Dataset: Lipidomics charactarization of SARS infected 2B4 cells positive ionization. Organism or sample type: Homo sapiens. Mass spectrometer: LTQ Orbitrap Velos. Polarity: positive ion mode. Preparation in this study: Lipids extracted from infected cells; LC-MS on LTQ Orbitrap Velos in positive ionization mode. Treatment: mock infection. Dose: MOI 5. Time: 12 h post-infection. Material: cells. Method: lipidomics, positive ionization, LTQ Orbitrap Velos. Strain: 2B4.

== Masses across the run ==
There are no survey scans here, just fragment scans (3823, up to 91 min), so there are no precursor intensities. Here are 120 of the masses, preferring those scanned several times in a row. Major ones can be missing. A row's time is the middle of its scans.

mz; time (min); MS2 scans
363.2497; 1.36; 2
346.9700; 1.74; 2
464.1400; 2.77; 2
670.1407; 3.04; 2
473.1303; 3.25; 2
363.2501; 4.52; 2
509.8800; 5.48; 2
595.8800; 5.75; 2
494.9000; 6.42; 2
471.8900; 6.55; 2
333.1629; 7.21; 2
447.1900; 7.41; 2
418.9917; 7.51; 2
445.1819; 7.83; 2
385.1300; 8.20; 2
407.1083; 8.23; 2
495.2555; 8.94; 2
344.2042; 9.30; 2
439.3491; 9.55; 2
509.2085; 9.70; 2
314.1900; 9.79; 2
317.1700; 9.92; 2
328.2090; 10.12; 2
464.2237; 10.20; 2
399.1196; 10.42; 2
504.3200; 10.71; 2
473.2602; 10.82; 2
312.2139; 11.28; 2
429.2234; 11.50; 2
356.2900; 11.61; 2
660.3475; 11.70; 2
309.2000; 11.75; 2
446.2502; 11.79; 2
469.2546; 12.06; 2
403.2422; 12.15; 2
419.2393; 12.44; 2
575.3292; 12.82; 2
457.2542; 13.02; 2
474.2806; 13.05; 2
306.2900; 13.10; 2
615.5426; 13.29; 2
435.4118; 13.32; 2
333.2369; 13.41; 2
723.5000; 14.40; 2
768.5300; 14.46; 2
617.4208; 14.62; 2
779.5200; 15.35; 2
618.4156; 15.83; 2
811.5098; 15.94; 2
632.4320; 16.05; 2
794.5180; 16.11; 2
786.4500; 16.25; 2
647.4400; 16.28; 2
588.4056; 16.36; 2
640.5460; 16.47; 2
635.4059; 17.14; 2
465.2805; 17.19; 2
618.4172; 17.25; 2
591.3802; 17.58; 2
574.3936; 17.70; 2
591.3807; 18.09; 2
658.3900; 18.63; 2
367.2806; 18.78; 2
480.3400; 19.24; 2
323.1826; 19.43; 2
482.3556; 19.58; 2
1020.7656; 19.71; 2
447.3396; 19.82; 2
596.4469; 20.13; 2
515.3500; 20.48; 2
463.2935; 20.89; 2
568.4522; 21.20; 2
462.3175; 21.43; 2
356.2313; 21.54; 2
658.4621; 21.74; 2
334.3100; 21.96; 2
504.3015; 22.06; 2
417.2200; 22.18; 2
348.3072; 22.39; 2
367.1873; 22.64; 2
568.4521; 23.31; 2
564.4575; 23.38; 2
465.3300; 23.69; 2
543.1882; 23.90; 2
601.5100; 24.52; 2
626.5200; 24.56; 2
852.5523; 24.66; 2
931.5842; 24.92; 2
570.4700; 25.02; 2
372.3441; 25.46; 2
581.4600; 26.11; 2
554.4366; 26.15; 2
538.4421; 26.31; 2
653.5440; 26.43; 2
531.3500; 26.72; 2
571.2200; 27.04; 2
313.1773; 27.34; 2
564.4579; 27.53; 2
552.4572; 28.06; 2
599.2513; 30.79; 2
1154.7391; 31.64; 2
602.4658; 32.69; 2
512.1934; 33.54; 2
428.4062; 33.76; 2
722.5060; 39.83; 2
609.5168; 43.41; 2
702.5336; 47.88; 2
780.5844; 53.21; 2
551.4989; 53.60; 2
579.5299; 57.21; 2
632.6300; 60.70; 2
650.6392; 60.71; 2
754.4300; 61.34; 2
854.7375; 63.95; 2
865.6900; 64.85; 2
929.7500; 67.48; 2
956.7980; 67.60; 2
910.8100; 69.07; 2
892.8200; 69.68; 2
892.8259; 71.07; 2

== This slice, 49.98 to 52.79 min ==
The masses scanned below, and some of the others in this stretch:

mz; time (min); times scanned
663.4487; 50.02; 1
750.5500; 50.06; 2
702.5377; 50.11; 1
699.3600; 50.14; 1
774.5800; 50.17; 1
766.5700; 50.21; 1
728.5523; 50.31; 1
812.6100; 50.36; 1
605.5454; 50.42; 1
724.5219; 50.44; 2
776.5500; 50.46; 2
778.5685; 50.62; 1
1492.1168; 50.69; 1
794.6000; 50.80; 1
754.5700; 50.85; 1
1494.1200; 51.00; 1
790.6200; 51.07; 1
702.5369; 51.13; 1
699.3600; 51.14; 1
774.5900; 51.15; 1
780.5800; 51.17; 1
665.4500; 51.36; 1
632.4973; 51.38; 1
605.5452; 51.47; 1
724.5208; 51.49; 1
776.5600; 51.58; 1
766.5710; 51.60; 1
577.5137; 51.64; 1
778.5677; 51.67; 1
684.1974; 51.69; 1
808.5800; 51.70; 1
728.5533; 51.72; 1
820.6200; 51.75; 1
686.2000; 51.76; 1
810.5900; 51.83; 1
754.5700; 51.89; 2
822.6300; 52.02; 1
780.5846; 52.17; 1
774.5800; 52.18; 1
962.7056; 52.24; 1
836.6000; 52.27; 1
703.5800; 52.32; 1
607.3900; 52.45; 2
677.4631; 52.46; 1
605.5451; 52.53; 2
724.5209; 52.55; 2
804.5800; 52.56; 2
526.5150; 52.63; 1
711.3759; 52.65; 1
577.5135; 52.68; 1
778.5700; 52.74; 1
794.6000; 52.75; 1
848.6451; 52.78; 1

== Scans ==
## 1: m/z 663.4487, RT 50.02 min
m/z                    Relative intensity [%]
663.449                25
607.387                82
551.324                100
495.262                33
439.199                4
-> Tentatively Tris(2,4-di-tert-butylphenyl)phosphate, CC(C)(C)c1ccc(OP(=O)(Oc2ccc(C(C)(C)C)cc2C(C)(C)C)Oc2ccc(C(C)(C)C)cc2C(C)(C)C)c(C(C)(C)C)c1 (C42H63O4P, [M+H]+). Likely class: Organic phosphoric acids and derivatives.
Candidates for C42H63O4P [M+H]+, with the chance of each: Tris(2,4-di-tert-butylphenyl)phosphate, CC(C)(C)c1ccc(OP(=O)(Oc2ccc(C(C)(C)C)cc2C(C)(C)C)Oc2ccc(C(C)(C)C)cc2C(C)(C)C)c(C(C)(C)C)c1 50%; other 50%
Assigned peaks: 439.199 = C26H32O4P+; 495.262 = C30H40O4P+; 551.324 = C34H48O4P+; 607.387 = C38H56O4P+ (loss of C4H8); 663.449 = C42H64O4P+ precursor

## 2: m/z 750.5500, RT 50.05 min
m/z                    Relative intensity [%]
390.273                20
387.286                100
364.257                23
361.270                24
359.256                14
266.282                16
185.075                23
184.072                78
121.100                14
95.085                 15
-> Small ions: 121.100 C9H13+, 95.085 C7H11+. No confident formula. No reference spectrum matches.

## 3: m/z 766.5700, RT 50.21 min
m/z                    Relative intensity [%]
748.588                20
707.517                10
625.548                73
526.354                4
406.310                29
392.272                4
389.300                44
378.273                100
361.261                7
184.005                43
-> Ion formula C44H81NO7P+; adduct and structure open. Likely class: Glycerophospholipids.
Assigned peaks: 378.273 = C19H41NO4P+; 625.548 = C42H73O3+; 707.517 = C41H74NO6P+•

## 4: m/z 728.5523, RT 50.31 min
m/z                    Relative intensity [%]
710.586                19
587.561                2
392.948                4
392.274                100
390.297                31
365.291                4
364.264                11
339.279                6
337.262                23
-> Best ion formula, uncertain: C41H79NO7P+.

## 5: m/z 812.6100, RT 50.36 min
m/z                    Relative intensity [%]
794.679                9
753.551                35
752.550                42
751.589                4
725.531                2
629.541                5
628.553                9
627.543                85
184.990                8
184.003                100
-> Best ion formula, uncertain: C46H87NO8P+. This scan alone may not settle the call.

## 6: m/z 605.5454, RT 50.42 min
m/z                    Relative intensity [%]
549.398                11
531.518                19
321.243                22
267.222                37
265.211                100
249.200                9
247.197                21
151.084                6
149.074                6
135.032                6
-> Ion formula C39H73O4+; adduct and structure open. This scan alone may not settle the call.

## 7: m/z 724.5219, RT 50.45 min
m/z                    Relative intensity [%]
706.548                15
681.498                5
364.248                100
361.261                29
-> Ion formula C41H75NO7P+; adduct and structure open. Likely class: Glycerophospholipids. This scan alone may not settle the call.

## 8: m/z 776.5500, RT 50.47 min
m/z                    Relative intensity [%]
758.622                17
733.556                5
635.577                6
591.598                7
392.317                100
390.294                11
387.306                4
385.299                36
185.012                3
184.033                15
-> Ion formula C45H79NO7P+; adduct and structure open. This scan alone may not settle the call.

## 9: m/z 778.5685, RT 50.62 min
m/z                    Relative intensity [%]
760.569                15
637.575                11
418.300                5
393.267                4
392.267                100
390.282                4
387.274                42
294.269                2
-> Ion formula C45H81NO7P+; adduct and structure open. Likely class: Glycerophospholipids. This scan alone may not settle the call.
Assigned peaks: 387.274 = C24H37NO3+•

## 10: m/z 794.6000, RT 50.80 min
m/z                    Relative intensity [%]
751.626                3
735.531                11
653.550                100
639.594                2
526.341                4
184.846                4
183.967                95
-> Best ion formula, uncertain: C46H85NO7P+. This scan alone may not settle the call.

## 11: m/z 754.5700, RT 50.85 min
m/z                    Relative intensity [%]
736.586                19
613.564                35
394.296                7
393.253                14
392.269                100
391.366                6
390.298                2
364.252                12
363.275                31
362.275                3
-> Best ion formula, uncertain: C43H81NO7P+. This scan alone may not settle the call.
Assigned peaks: 363.275 = C22H37NO3+•; 613.564 = C38H78O3P+

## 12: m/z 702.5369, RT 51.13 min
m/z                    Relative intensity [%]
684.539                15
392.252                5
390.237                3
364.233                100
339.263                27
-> Best ion formula, uncertain: C39H77NO7P+. This scan alone may not settle the call.

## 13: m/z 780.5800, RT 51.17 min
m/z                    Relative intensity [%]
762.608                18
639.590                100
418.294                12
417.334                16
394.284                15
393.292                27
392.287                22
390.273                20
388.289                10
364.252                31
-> Best ion formula, uncertain: C45H83NO7P+. This scan alone may not settle the call.
Assigned peaks: 390.273 = C20H41NO4P+; 392.287 = C24H40O4+•; 417.334 = C27H45O3+

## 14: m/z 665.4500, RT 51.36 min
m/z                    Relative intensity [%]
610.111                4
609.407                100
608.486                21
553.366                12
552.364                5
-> Tentative formulas, best first: C45H61O4+ 0.25. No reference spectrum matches.

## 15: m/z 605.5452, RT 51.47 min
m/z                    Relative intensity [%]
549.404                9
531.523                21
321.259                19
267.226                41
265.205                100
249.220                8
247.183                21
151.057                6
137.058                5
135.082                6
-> Best ion formula, uncertain: C39H73O4+. This scan alone may not settle the call.

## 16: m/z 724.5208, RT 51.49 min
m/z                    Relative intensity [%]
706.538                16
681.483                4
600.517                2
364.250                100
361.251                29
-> Ion formula C41H75NO7P+; adduct and structure open. Likely class: Glycerophospholipids. This scan alone may not settle the call.
Assigned peaks: 361.251 = C26H33O+; 681.483 = C39H70O7P+ (loss of C2H5N)

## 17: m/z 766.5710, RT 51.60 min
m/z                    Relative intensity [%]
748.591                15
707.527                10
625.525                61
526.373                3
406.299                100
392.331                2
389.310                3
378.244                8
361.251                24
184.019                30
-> Best ion formula, uncertain: C44H81NO7P+. This scan alone may not settle the call.

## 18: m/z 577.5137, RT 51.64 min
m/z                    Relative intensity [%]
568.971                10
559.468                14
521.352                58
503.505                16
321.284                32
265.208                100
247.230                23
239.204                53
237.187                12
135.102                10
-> Ion formula C37H69O4+; adduct and structure open. This scan alone may not settle the call.

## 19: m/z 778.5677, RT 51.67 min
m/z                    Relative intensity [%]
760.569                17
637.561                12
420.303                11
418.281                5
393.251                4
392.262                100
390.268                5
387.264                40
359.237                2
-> Ion formula C45H81NO7P+; adduct and structure open. This scan alone may not settle the call.

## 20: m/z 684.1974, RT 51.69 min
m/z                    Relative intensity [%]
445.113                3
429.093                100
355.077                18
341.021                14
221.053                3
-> Likely siloxane background ion. This scan alone may not settle the call.

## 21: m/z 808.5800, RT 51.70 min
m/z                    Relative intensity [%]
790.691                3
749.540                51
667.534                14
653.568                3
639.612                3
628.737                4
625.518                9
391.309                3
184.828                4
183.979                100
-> Tentatively the lipid PC 38:5 (C46H82NO8P, [M+H]+). This scan alone may not settle the call.
Assigned peaks: 749.540 = C44H78O7P+ (loss of C2H5NO)

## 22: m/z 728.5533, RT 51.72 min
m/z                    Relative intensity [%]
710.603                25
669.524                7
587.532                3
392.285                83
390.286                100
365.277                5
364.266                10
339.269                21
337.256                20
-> Best ion formula, uncertain: C41H79NO7P+.

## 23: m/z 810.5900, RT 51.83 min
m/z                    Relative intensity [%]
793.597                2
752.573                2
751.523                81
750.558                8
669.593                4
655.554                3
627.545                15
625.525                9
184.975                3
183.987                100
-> Best ion formula, uncertain: C46H85NO8P+. This scan alone may not settle the call.

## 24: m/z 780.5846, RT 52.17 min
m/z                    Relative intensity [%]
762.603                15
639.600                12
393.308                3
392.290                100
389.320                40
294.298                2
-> Best ion formula, uncertain: C45H83NO7P+.
Assigned peaks: 639.600 = C44H79O2+

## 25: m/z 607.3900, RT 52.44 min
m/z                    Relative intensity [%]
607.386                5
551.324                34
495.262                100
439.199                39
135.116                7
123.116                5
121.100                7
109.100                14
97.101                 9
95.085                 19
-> Ion C38H56O4P+, likely [M+H]+ of C38H55O4P; structure open.
Candidates for C38H55O4P [M+H]+, with the chance of each: CC(C)(C)c1ccc(OP(=O)(Oc2ccc(C(C)(C)C)cc2C(C)(C)C)Oc2ccc(C(C)(C)C)cc2C(C)(C)C)cc1 (in silico) 15%; (2-tert-butylphenyl) bis(2,4-ditert-butylphenyl) phosphate, CC(C)(C)c1ccc(OP(=O)(Oc2ccccc2C(C)(C)C)Oc2ccc(C(C)(C)C)cc2C(C)(C)C)c(C(C)(C)C)c1 6%; other 79%
Assigned peaks: 95.085 = C7H11+; 97.101 = C7H13+; 109.100 = C8H13+; 121.100 = C9H13+; 123.116 = C9H15+; 135.116 = C10H15+; 439.199 = C26H32O4P+; 495.262 = C30H40O4P+; 551.324 = C34H48O4P+ (loss of C4H8); 607.386 = C38H56O4P+ precursor

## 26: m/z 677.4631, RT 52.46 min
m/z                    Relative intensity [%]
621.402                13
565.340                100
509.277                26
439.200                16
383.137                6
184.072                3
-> Best ion formula, uncertain: C43H66O4P+.
Assigned peaks: 383.137 = C22H24O4P+; 439.200 = C26H32O4P+; 509.277 = C31H42O4P+; 565.340 = C35H50O4P+; 621.402 = C39H58O4P+ (loss of C4H8)

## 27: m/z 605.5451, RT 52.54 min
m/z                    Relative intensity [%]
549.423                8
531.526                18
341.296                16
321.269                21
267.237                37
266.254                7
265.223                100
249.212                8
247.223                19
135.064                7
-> Best ion formula, uncertain: C39H73O4+. This scan alone may not settle the call.

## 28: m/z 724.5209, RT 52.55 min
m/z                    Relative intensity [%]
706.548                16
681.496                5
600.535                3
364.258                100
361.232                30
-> Best ion formula, uncertain: C41H75NO7P+. Likely class: Glycerophospholipids.
Assigned peaks: 364.258 = C18H39NO4P+

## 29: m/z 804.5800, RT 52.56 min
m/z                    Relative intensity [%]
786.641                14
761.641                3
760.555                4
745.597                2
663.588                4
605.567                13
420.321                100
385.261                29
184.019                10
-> Ion formula C47H83NO7P+; adduct and structure open. This scan alone may not settle the call.

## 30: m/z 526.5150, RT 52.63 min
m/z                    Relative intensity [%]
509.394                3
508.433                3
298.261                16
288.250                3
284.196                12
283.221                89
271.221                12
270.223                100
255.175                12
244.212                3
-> Ion formula C33H68NO3+; adduct and structure open. This scan alone may not settle the call.

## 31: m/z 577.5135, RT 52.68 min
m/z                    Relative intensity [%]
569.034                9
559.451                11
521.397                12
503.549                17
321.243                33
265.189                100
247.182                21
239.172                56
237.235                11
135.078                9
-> Best ion formula, uncertain: C37H69O4+. This scan alone may not settle the call.

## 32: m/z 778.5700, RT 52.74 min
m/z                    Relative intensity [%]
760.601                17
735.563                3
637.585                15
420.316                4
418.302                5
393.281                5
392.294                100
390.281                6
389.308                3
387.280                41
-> Ion formula C45H81NO7P+; adduct and structure open. This scan alone may not settle the call.

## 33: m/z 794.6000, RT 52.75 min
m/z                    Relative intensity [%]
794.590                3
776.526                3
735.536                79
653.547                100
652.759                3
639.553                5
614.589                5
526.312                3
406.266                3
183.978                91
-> Best ion formula, uncertain: C46H85NO7P+. This scan alone may not settle the call.
Assigned peaks: 653.547 = C43H73O4+

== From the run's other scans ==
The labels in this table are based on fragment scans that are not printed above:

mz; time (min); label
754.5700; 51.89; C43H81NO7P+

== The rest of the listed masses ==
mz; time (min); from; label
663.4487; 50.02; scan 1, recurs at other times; tentatively Tris(2,4-di-tert-butylphenyl)phosphate, C42H63O4P [M+H]+, usually a lab contaminant (perhaps background, or a peak's tail)
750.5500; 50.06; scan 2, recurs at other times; not assigned (perhaps background, or a peak's tail)
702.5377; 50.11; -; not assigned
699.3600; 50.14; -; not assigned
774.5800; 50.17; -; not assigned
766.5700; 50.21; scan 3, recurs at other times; C44H81NO7P+ (perhaps background, or a peak's tail)
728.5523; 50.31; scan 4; tentatively C41H79NO7P+
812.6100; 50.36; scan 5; tentatively C46H87NO8P+
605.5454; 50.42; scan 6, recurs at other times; probably C39H73O4+ (perhaps background, or a peak's tail)
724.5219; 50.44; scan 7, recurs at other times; probably C41H75NO7P+ (perhaps background, or a peak's tail)
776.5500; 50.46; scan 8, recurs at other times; probably C45H79NO7P+ (perhaps background, or a peak's tail)
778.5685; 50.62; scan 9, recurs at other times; probably C45H81NO7P+ (perhaps background, or a peak's tail)
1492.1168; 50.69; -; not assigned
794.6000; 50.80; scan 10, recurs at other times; tentatively C46H85NO7P+ (perhaps background, or a peak's tail)
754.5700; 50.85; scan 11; tentatively C43H81NO7P+
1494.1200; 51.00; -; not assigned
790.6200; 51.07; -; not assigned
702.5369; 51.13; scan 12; tentatively C39H77NO7P+
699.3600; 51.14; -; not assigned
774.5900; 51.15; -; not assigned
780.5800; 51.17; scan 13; tentatively C45H83NO7P+
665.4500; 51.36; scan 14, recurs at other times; not assigned (perhaps background, or a peak's tail)
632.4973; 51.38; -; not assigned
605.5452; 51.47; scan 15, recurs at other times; tentatively C39H73O4+ (perhaps background, or a peak's tail)
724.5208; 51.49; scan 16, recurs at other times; probably C41H75NO7P+ (perhaps background, or a peak's tail)
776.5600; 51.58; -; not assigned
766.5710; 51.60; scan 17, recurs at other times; tentatively C44H81NO7P+ (perhaps background, or a peak's tail)
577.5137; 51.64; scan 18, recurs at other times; probably C37H69O4+ (perhaps background, or a peak's tail)
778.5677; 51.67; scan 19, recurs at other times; probably C45H81NO7P+ (perhaps background, or a peak's tail)
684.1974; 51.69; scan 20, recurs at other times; probably a siloxane background ion (perhaps background, or a peak's tail)
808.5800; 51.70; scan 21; tentatively PC 38:5, C46H82NO8P [M+H]+
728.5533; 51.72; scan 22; tentatively C41H79NO7P+
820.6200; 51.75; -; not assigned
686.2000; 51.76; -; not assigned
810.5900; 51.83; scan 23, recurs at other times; tentatively C46H85NO8P+ (perhaps background, or a peak's tail)
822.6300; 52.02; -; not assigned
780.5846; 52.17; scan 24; tentatively C45H83NO7P+
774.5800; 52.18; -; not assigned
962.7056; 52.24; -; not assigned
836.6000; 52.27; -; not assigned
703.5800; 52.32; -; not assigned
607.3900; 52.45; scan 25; probably C38H55O4P [M+H]+
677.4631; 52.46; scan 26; tentatively C43H66O4P+
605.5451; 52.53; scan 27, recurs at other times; tentatively C39H73O4+ (perhaps background, or a peak's tail)
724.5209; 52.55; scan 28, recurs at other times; tentatively C41H75NO7P+ (perhaps background, or a peak's tail)
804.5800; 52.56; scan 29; probably C47H83NO7P+
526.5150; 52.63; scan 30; probably C33H68NO3+
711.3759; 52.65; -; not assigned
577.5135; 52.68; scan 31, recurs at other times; tentatively C37H69O4+ (perhaps background, or a peak's tail)
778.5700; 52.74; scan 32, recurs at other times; probably C45H81NO7P+ (perhaps background, or a peak's tail)
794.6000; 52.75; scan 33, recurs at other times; tentatively C46H85NO7P+ (perhaps background, or a peak's tail)
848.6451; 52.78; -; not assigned